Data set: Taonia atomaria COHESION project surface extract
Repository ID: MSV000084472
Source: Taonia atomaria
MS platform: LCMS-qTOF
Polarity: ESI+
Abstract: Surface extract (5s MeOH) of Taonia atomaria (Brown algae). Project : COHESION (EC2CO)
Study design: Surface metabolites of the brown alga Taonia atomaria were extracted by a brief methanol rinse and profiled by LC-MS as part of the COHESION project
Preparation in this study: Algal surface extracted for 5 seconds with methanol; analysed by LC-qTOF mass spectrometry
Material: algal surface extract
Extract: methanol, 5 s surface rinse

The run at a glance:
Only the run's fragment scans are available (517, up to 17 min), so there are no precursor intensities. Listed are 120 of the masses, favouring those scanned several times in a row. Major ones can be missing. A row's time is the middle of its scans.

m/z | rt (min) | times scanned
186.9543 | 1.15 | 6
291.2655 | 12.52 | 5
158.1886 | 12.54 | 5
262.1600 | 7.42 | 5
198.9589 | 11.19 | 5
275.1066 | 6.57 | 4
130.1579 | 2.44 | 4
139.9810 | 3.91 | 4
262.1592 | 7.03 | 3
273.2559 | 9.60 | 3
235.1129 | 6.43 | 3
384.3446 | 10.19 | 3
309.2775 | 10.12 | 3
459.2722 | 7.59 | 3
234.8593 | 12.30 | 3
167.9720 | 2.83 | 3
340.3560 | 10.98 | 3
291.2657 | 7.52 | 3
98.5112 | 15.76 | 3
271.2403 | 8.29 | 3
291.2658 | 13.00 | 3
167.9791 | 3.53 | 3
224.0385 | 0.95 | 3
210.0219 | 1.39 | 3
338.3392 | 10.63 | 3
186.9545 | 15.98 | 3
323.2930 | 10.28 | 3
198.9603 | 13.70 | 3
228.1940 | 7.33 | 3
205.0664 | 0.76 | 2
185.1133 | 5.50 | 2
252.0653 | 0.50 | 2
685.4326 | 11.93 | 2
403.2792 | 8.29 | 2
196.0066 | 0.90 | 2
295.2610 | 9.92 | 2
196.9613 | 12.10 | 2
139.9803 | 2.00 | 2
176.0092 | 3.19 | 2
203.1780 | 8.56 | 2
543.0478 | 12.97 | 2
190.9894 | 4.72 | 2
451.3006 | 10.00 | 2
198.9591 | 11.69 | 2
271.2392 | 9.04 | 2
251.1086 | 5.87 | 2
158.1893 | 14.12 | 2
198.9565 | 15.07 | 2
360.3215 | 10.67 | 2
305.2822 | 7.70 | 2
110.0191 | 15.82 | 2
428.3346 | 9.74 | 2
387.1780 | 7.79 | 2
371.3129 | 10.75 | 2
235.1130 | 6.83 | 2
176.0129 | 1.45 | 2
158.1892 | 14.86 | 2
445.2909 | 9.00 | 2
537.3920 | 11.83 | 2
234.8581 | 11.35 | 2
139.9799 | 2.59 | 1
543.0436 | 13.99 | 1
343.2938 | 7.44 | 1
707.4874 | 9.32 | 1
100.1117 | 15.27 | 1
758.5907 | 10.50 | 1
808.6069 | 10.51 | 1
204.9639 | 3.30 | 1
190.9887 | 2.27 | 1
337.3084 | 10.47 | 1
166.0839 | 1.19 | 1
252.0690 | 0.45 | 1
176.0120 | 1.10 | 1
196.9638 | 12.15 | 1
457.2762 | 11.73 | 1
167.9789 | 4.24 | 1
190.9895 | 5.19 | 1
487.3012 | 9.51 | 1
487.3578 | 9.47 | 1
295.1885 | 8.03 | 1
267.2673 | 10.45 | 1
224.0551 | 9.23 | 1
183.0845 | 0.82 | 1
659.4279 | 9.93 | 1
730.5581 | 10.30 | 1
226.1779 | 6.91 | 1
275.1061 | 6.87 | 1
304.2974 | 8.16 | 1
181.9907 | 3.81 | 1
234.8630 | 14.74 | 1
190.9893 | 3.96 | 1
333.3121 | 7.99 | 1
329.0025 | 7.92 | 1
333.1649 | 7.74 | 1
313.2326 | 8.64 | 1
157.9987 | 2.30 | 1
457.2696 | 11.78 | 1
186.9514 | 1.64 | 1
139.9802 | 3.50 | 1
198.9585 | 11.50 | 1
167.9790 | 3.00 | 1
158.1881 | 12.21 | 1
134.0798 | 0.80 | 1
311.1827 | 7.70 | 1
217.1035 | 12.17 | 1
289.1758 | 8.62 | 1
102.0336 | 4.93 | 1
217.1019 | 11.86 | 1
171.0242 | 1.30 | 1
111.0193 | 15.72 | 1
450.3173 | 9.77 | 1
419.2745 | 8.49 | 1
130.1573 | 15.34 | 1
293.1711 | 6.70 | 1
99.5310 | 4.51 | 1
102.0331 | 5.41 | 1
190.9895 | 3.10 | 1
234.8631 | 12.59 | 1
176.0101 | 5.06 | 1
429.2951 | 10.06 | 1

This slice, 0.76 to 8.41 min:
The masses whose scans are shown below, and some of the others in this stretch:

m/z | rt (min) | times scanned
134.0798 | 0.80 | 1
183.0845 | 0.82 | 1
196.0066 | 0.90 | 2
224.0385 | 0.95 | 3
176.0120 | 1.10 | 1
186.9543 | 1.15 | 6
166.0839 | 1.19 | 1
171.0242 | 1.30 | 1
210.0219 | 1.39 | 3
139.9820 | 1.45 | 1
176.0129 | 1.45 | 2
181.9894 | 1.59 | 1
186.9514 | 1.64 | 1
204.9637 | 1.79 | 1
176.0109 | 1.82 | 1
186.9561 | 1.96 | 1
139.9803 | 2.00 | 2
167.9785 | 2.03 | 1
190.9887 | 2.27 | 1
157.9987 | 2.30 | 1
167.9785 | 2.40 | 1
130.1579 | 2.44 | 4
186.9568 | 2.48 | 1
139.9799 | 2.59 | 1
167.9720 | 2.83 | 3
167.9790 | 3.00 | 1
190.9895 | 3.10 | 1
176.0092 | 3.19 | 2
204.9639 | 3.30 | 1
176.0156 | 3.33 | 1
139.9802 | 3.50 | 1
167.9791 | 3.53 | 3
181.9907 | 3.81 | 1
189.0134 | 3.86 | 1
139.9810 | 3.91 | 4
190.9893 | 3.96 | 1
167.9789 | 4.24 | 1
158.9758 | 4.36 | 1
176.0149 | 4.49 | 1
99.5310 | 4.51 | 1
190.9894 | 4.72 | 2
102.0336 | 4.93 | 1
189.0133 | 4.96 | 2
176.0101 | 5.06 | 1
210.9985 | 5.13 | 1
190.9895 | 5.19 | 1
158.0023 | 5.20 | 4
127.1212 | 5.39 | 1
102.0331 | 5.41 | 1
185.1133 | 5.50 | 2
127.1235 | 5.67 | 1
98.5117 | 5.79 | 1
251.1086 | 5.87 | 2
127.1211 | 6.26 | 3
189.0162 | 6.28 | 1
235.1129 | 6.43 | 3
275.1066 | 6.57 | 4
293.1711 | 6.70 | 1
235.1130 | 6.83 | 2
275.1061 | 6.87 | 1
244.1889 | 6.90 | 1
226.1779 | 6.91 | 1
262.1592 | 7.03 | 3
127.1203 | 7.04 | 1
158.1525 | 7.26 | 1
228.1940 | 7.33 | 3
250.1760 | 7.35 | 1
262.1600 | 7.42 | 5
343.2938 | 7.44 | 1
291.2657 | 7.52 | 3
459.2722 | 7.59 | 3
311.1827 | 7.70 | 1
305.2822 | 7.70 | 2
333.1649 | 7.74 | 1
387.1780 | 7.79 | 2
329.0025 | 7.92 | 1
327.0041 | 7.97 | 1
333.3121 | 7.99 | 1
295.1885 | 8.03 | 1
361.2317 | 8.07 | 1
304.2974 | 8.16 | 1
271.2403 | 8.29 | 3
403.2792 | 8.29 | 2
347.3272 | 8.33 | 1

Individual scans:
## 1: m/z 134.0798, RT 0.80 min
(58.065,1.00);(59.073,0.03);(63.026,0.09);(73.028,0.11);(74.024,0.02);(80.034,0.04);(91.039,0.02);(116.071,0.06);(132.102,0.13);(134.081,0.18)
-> Ion formula C5H12NO3+; adduct and structure open. Estimated probability 1.00.
Peak assignments: m/z 58.065 C3H8N+ (C2H4O3 lost) | m/z 73.028 C3H5O2+ (C2H7NO lost) | m/z 80.034 CH6NO3+ (C4H6 lost) | m/z 116.071 C5H10NO2+ (H2O lost) | m/z 134.081 C5H12NO3+ precursor

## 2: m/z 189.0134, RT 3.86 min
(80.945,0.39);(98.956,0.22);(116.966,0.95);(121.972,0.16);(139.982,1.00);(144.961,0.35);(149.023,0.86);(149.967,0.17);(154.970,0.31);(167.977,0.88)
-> Reads as inorganic or metal-containing ion. Estimated probability 0.80.

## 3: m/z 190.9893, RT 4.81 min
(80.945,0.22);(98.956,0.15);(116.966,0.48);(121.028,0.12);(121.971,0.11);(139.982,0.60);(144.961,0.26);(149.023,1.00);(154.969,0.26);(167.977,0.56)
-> Reads as inorganic or metal-containing ion. Estimated probability 0.80.

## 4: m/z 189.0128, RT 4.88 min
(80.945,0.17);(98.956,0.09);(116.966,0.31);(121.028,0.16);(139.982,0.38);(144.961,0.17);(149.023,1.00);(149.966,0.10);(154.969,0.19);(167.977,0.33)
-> Reads as inorganic or metal-containing ion. Estimated probability 0.80.

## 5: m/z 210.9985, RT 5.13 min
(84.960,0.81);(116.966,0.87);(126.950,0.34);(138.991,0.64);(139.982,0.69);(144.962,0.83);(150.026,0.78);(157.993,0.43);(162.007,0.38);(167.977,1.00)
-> Reads as inorganic or metal-containing ion. Estimated probability 0.80.

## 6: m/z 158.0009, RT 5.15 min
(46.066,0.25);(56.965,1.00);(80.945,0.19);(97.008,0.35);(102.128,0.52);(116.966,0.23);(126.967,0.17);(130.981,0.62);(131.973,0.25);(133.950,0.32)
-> Reads as inorganic or metal-containing ion. A better scan would help confirm this. Estimated probability 0.60.

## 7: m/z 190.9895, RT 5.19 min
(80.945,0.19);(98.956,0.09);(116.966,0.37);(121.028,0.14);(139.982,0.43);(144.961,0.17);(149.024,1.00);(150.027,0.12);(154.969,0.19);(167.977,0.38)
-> Reads as inorganic or metal-containing ion. Estimated probability 0.80.

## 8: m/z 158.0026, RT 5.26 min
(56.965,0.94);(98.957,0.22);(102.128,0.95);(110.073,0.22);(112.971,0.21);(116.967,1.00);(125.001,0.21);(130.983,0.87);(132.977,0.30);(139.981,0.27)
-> Reads as inorganic or metal-containing ion. Estimated probability 0.80.

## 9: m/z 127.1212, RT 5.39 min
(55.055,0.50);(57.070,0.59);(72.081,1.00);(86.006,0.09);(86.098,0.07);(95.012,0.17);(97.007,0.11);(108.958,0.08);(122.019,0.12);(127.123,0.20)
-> Best ion formula, uncertain: C7H15N2+. A better scan would help confirm this. Estimated probability 0.87.
Peak assignments: m/z 55.055 C4H7+ (C3H8N2 lost) | m/z 57.070 C4H9+ (C3H6N2 lost) | m/z 72.081 C4H10N+ (C3H5N lost) | m/z 127.123 C7H15N2+ precursor

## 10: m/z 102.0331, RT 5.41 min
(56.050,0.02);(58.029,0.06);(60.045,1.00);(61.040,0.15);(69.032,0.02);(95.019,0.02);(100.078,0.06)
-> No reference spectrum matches. No formula scored well.

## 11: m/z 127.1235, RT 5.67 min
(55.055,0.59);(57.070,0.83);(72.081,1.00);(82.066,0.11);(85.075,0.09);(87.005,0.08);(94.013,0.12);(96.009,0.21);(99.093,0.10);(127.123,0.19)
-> Likely formula C7H14N2 ([M+H]+, ion C7H15N2+). Estimated probability 0.88.
Peak assignments: m/z 55.055 C4H7+ (C3H8N2 lost) | m/z 57.070 C4H9+ (C3H6N2 lost) | m/z 72.081 C4H10N+ (C3H5N lost) | m/z 82.066 C5H8N+ (C2H7N lost) | m/z 85.075 C4H9N2+ (C3H6 lost) | m/z 99.093 C5H11N2+ (C2H4 lost) | m/z 127.123 C7H15N2+ precursor

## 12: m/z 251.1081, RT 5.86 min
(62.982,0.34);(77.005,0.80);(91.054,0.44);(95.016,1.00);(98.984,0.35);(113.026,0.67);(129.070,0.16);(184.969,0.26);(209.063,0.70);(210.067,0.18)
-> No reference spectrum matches. No formula scored well. Mass differences fit C3H6 to 209.063. Low-mass fragments fit 129.070 C10H9+, 91.054 C7H7+. Often a marker: 91.054 (benzyl or tropylium); isomers are possible.

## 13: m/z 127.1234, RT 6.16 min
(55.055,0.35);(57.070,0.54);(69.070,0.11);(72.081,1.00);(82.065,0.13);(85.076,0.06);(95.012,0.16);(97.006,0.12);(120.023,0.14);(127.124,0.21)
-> Likely formula C7H14N2 ([M+H]+, ion C7H15N2+). Estimated probability 0.88.
Peak assignments: m/z 55.055 C4H7+ (C3H8N2 lost) | m/z 57.070 C4H9+ (C3H6N2 lost) | m/z 69.070 C5H9+ (C2H6N2 lost) | m/z 72.081 C4H10N+ (C3H5N lost) | m/z 82.065 C5H8N+ (C2H7N lost) | m/z 85.076 C4H9N2+ (C3H6 lost) | m/z 127.124 C7H15N2+ precursor

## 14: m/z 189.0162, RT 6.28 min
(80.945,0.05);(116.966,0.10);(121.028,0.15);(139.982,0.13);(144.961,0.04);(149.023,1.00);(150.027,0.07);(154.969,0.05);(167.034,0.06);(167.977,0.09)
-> Reads as inorganic or metal-containing ion. Estimated probability 0.80.

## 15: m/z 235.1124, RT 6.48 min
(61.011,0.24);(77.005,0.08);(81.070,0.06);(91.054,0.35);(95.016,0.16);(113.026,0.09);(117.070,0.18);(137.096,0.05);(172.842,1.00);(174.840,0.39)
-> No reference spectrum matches. No formula scored well. Low-mass fragments fit 117.070 C9H9+, 91.054 C7H7+, 81.070 C6H9+. Often a marker: 91.054 (benzyl or tropylium); isomers are possible.

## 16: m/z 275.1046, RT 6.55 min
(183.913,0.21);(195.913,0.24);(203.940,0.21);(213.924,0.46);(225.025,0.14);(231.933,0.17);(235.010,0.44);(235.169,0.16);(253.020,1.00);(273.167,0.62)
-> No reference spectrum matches. No formula scored well.

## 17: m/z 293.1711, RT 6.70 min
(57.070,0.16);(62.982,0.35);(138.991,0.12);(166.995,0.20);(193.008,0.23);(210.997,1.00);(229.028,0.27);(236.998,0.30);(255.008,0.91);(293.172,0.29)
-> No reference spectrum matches. No formula scored well. Low-mass fragments fit 57.070 C4H9+.

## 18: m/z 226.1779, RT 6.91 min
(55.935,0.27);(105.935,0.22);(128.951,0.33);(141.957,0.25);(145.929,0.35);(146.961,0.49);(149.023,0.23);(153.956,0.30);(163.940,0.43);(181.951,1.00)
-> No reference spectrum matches. No formula scored well.

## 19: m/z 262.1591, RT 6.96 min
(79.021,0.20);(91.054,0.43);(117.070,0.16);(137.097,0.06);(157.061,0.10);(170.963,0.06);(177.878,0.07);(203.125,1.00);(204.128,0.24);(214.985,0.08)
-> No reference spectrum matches. No formula scored well. Low-mass fragments fit 117.070 C9H9+, 91.054 C7H7+. Often a marker: 91.054 (benzyl or tropylium); isomers are possible.

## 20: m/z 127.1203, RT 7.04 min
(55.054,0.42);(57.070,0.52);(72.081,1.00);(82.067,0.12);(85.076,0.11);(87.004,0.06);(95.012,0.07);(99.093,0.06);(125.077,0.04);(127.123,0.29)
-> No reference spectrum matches. No formula scored well.

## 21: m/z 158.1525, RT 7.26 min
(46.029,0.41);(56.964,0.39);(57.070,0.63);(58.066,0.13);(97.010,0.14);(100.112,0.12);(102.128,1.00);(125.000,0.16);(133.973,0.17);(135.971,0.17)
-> Ion formula C9H20NO+; adduct and structure open. Estimated probability 0.92.
Ranked candidates for C9H19NO [M+H]+: 2,2,6,6-Tetramethyl-4-piperidinol, CC1(C)CC(O)CC(C)(C)N1 (0.16) | 3-[butyl(ethyl)amino]prop-1-en-1-ol, CCCCN(CC)CC=CO (0.08) | not listed (0.76)
Peak assignments: m/z 46.029 CH4NO+ | m/z 57.070 C4H9+ | m/z 58.066 C3H8N+ | m/z 100.112 C6H14N+ (C3H6O lost) | m/z 102.128 C6H16N+ (C3H4O lost)

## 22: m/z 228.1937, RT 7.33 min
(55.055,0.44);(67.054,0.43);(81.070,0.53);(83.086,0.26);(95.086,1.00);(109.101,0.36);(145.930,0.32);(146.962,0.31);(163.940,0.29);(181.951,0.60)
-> Likely formula C13H22O2 ([M+NH4]+, ion C13H26NO2+). Estimated probability 0.71.
Ranked candidates for C13H22O2 [M+NH4]+: [(5Z,9Z)-undeca-5,9-dienyl] acetate, CC=CCCC=CCCCCOC(C)=O (0.11) | not listed (0.89)
Peak assignments: m/z 55.055 C4H7+ | m/z 67.054 C5H7+ | m/z 81.070 C6H9+ | m/z 83.086 C6H11+ | m/z 95.086 C7H11+ | m/z 109.101 C8H13+

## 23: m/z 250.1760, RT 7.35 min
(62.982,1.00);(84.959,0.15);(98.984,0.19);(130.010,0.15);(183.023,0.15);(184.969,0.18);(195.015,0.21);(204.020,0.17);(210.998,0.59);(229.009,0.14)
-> Best ion formula, uncertain: C13H25NNaO2+. Another ion of the same compound would help confirm this. Much of the strong signal is not assigned to this ion.

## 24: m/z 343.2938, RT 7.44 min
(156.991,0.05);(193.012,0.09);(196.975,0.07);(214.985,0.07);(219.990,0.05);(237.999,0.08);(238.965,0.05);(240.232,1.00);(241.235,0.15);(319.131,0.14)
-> Ion formula C19H39N2O3+; adduct and structure open. Estimated probability 1.00.
Peak assignments: m/z 240.232 C15H30NO+

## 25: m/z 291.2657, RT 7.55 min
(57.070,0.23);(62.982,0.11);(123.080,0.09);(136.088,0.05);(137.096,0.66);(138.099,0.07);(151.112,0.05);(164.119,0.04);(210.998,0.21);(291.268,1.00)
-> Best ion formula, uncertain: C20H35O+. A better scan would help confirm this. Estimated probability 0.72.
Peak assignments: m/z 57.070 C4H9+ | m/z 123.080 C8H11O+ | m/z 137.096 C9H13O+ | m/z 151.112 C10H15O+ | m/z 291.268 C20H35O+ precursor

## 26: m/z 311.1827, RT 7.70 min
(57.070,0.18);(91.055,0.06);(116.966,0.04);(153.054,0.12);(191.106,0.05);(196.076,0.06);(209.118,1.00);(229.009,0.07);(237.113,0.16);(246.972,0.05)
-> Best ion formula, uncertain: C17H27O5+. The call may need more than this one scan. Estimated probability 0.56.
Peak assignments: m/z 57.070 C4H9+ | m/z 91.055 C7H7+ | m/z 153.054 C8H9O3+ | m/z 191.106 C12H15O2+ | m/z 209.118 C12H17O3+ | m/z 237.113 C13H17O4+ (C4H10O lost)

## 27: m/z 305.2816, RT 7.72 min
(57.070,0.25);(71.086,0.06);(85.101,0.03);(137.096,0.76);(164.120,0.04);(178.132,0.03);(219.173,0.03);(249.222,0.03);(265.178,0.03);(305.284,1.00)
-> Best ion formula, uncertain: C21H37O+. Estimated probability 0.79.
Peak assignments: m/z 57.070 C4H9+ | m/z 71.086 C5H11+ | m/z 85.101 C6H13+ | m/z 137.096 C9H13O+ | m/z 305.284 C21H37O+ precursor

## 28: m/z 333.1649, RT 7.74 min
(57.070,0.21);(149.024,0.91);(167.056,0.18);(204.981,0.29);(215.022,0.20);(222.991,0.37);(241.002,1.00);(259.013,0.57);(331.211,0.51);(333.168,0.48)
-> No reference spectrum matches. No formula scored well. Low-mass fragments fit 57.070 C4H9+.

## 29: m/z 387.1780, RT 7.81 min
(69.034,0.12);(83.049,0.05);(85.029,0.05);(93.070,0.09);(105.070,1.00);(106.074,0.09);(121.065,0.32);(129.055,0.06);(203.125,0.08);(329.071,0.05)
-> Likely formula C22H26O6 ([M+H]+, ion C22H27O6+). Estimated probability 0.73.
Ranked candidates for C22H26O6 [M+H]+: Cc1ccc(C2OC3COC(c4ccc(C)cc4)OC3C(C(O)CO)O2)cc1 (0.34) | Cc1ccccc1C1(C)OC2COC(c3ccccc3)OC2C(C(O)CO)O1 (0.11) | Cc1ccc(C2OCC(C(O)C(O)C3COC(c4ccc(C)cc4)O3)O2)cc1 (0.06) | CC1(c2ccccc2)OC2COC(C)(c3ccccc3)OC2C(C(O)CO)O1 (0.05) | Cc1ccc(C2OCC(C3OC(c4ccc(C)cc4)OC3C(O)CO)O2)cc1 (0.04) | not listed (0.40)
Peak assignments: m/z 69.034 C4H5O+ | m/z 83.049 C5H7O+ | m/z 85.029 C4H5O2+ | m/z 93.070 C7H9+ | m/z 105.070 C8H9+ | m/z 121.065 C8H9O+ | m/z 129.055 C6H9O3+

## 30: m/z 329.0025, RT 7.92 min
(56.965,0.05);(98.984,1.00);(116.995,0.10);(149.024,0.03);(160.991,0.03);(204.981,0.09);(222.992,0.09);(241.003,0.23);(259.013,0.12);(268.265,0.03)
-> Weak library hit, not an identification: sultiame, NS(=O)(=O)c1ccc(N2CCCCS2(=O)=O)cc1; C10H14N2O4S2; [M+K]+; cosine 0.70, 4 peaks. No formula scored well.

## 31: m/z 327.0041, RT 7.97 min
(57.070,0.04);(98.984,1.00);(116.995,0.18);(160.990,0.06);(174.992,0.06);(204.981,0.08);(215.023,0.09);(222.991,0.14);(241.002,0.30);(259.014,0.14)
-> Best ion formula, uncertain: C9H19Cl3O4P+.

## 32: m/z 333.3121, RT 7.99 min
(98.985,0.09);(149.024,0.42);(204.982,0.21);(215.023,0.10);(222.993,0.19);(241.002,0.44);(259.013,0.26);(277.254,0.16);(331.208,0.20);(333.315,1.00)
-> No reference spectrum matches. No formula scored well.

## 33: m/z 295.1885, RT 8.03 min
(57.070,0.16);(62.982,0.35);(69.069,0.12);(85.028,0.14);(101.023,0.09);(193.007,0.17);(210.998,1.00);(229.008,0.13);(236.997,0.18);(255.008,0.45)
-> Best ion formula, uncertain: C17H27O4+. Much of the strong signal is not assigned to this ion.

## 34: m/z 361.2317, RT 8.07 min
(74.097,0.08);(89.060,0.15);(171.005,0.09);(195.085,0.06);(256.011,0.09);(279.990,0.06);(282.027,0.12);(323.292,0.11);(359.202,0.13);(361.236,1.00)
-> Best ion formula, uncertain: C20H34NaO4+. A better scan would help confirm this.

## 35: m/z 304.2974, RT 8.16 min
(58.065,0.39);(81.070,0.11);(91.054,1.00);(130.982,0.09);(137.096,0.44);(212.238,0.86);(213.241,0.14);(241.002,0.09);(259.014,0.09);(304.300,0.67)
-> Ion formula C21H38N+; adduct and structure open. Estimated probability 1.00.
Peak assignments: m/z 58.065 C3H8N+ | m/z 81.070 C6H9+ | m/z 91.054 C7H7+ | m/z 212.238 C14H30N+ (C7H8 lost) | m/z 304.300 C21H38N+ precursor

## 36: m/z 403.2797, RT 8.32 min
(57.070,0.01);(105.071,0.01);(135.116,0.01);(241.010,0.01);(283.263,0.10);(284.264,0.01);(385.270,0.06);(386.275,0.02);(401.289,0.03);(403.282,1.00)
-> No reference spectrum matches. No formula scored well. Low-mass fragments fit 135.116 C10H15+, 105.071 C8H9+, 57.070 C4H9+.

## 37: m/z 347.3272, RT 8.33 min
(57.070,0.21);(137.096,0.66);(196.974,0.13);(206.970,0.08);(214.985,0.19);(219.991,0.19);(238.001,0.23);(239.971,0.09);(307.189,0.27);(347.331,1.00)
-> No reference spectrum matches. No formula scored well. Low-mass fragments fit 137.096 C9H13O+, 57.070 C4H9+.

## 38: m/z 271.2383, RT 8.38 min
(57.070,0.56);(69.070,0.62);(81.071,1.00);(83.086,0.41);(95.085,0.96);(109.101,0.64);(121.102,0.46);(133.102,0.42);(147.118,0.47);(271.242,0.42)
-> Ion formula C20H31+; adduct and structure open. Estimated probability 1.00.
Peak assignments: m/z 57.070 C4H9+ | m/z 69.070 C5H9+ | m/z 81.071 C6H9+ | m/z 83.086 C6H11+ | m/z 95.085 C7H11+ | m/z 109.101 C8H13+ | m/z 121.102 C9H13+ | m/z 133.102 C10H13+ | m/z 147.118 C11H15+ | m/z 271.242 C20H31+ precursor

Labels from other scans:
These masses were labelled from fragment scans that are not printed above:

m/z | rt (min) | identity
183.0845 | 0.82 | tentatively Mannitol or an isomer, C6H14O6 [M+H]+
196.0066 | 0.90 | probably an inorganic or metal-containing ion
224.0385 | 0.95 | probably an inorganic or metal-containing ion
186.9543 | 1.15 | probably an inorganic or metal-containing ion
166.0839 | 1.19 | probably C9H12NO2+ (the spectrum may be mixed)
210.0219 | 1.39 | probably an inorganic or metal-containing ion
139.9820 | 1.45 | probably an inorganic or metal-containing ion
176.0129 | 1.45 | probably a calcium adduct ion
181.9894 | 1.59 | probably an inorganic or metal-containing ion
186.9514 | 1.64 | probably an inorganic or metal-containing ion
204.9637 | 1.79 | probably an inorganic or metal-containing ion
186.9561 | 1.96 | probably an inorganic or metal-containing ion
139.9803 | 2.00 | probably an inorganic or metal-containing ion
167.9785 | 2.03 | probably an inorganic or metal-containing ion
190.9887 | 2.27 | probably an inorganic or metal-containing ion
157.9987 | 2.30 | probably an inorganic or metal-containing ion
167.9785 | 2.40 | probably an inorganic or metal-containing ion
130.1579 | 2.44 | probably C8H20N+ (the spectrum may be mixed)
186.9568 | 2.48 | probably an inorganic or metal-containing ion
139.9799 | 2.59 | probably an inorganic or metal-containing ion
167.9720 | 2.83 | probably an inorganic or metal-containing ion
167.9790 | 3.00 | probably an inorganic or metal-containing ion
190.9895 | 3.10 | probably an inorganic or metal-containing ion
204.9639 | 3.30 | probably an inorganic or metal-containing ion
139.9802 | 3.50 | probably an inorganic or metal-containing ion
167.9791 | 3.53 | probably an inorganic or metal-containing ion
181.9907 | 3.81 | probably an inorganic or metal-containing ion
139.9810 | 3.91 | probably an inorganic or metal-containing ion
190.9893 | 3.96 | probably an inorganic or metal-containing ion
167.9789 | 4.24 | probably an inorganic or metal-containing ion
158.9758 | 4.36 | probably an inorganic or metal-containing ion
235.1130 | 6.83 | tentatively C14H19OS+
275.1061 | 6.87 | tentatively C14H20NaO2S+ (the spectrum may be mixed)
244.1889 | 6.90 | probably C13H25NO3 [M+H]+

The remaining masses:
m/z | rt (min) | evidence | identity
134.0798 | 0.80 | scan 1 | C5H12NO3+
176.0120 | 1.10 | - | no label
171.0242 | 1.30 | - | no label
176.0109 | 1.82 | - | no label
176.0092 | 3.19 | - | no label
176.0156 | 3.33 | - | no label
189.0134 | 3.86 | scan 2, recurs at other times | probably an inorganic or metal-containing ion (perhaps background, or a peak's tail)
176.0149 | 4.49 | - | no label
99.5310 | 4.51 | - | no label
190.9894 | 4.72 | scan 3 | probably an inorganic or metal-containing ion
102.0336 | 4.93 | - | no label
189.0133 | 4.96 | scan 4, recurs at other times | probably an inorganic or metal-containing ion (perhaps background, or a peak's tail)
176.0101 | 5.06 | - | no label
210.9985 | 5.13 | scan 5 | probably an inorganic or metal-containing ion
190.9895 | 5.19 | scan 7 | probably an inorganic or metal-containing ion
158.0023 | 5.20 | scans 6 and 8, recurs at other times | probably an inorganic or metal-containing ion (perhaps background, or a peak's tail)
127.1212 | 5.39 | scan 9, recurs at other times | tentatively C7H15N2+ (perhaps background, or a peak's tail)
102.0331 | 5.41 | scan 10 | no label
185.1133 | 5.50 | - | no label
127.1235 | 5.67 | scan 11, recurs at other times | probably C7H14N2 [M+H]+ (perhaps background, or a peak's tail)
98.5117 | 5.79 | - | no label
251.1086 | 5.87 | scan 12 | no label
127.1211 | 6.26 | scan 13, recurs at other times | probably C7H14N2 [M+H]+ (perhaps background, or a peak's tail)
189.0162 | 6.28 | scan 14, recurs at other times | probably an inorganic or metal-containing ion (perhaps background, or a peak's tail)
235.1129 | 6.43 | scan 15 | no label
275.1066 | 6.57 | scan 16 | no label
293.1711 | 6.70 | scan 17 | no label
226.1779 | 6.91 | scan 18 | no label
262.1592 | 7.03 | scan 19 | no label
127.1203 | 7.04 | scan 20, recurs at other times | no label (perhaps background, or a peak's tail)
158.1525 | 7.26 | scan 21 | C9H20NO+
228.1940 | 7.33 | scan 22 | probably C13H22O2 [M+NH4]+
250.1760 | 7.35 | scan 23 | tentatively C13H25NNaO2+ (the spectrum may be mixed)
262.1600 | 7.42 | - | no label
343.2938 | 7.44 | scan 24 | C19H39N2O3+
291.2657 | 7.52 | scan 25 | tentatively C20H35O+
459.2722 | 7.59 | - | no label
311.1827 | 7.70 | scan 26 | tentatively C17H27O5+
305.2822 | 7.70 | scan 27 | tentatively C21H37O+
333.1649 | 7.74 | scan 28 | no label
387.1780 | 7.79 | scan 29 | probably C22H26O6 [M+H]+
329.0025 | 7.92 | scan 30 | no label
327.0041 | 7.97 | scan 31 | tentatively C9H19Cl3O4P+
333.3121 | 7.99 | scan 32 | no label
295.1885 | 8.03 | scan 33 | tentatively C17H27O4+ (the spectrum may be mixed)
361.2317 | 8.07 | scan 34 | tentatively C20H34NaO4+
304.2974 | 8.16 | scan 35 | C21H38N+
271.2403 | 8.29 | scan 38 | C20H31+
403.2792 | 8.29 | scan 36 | no label
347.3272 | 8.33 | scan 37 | no label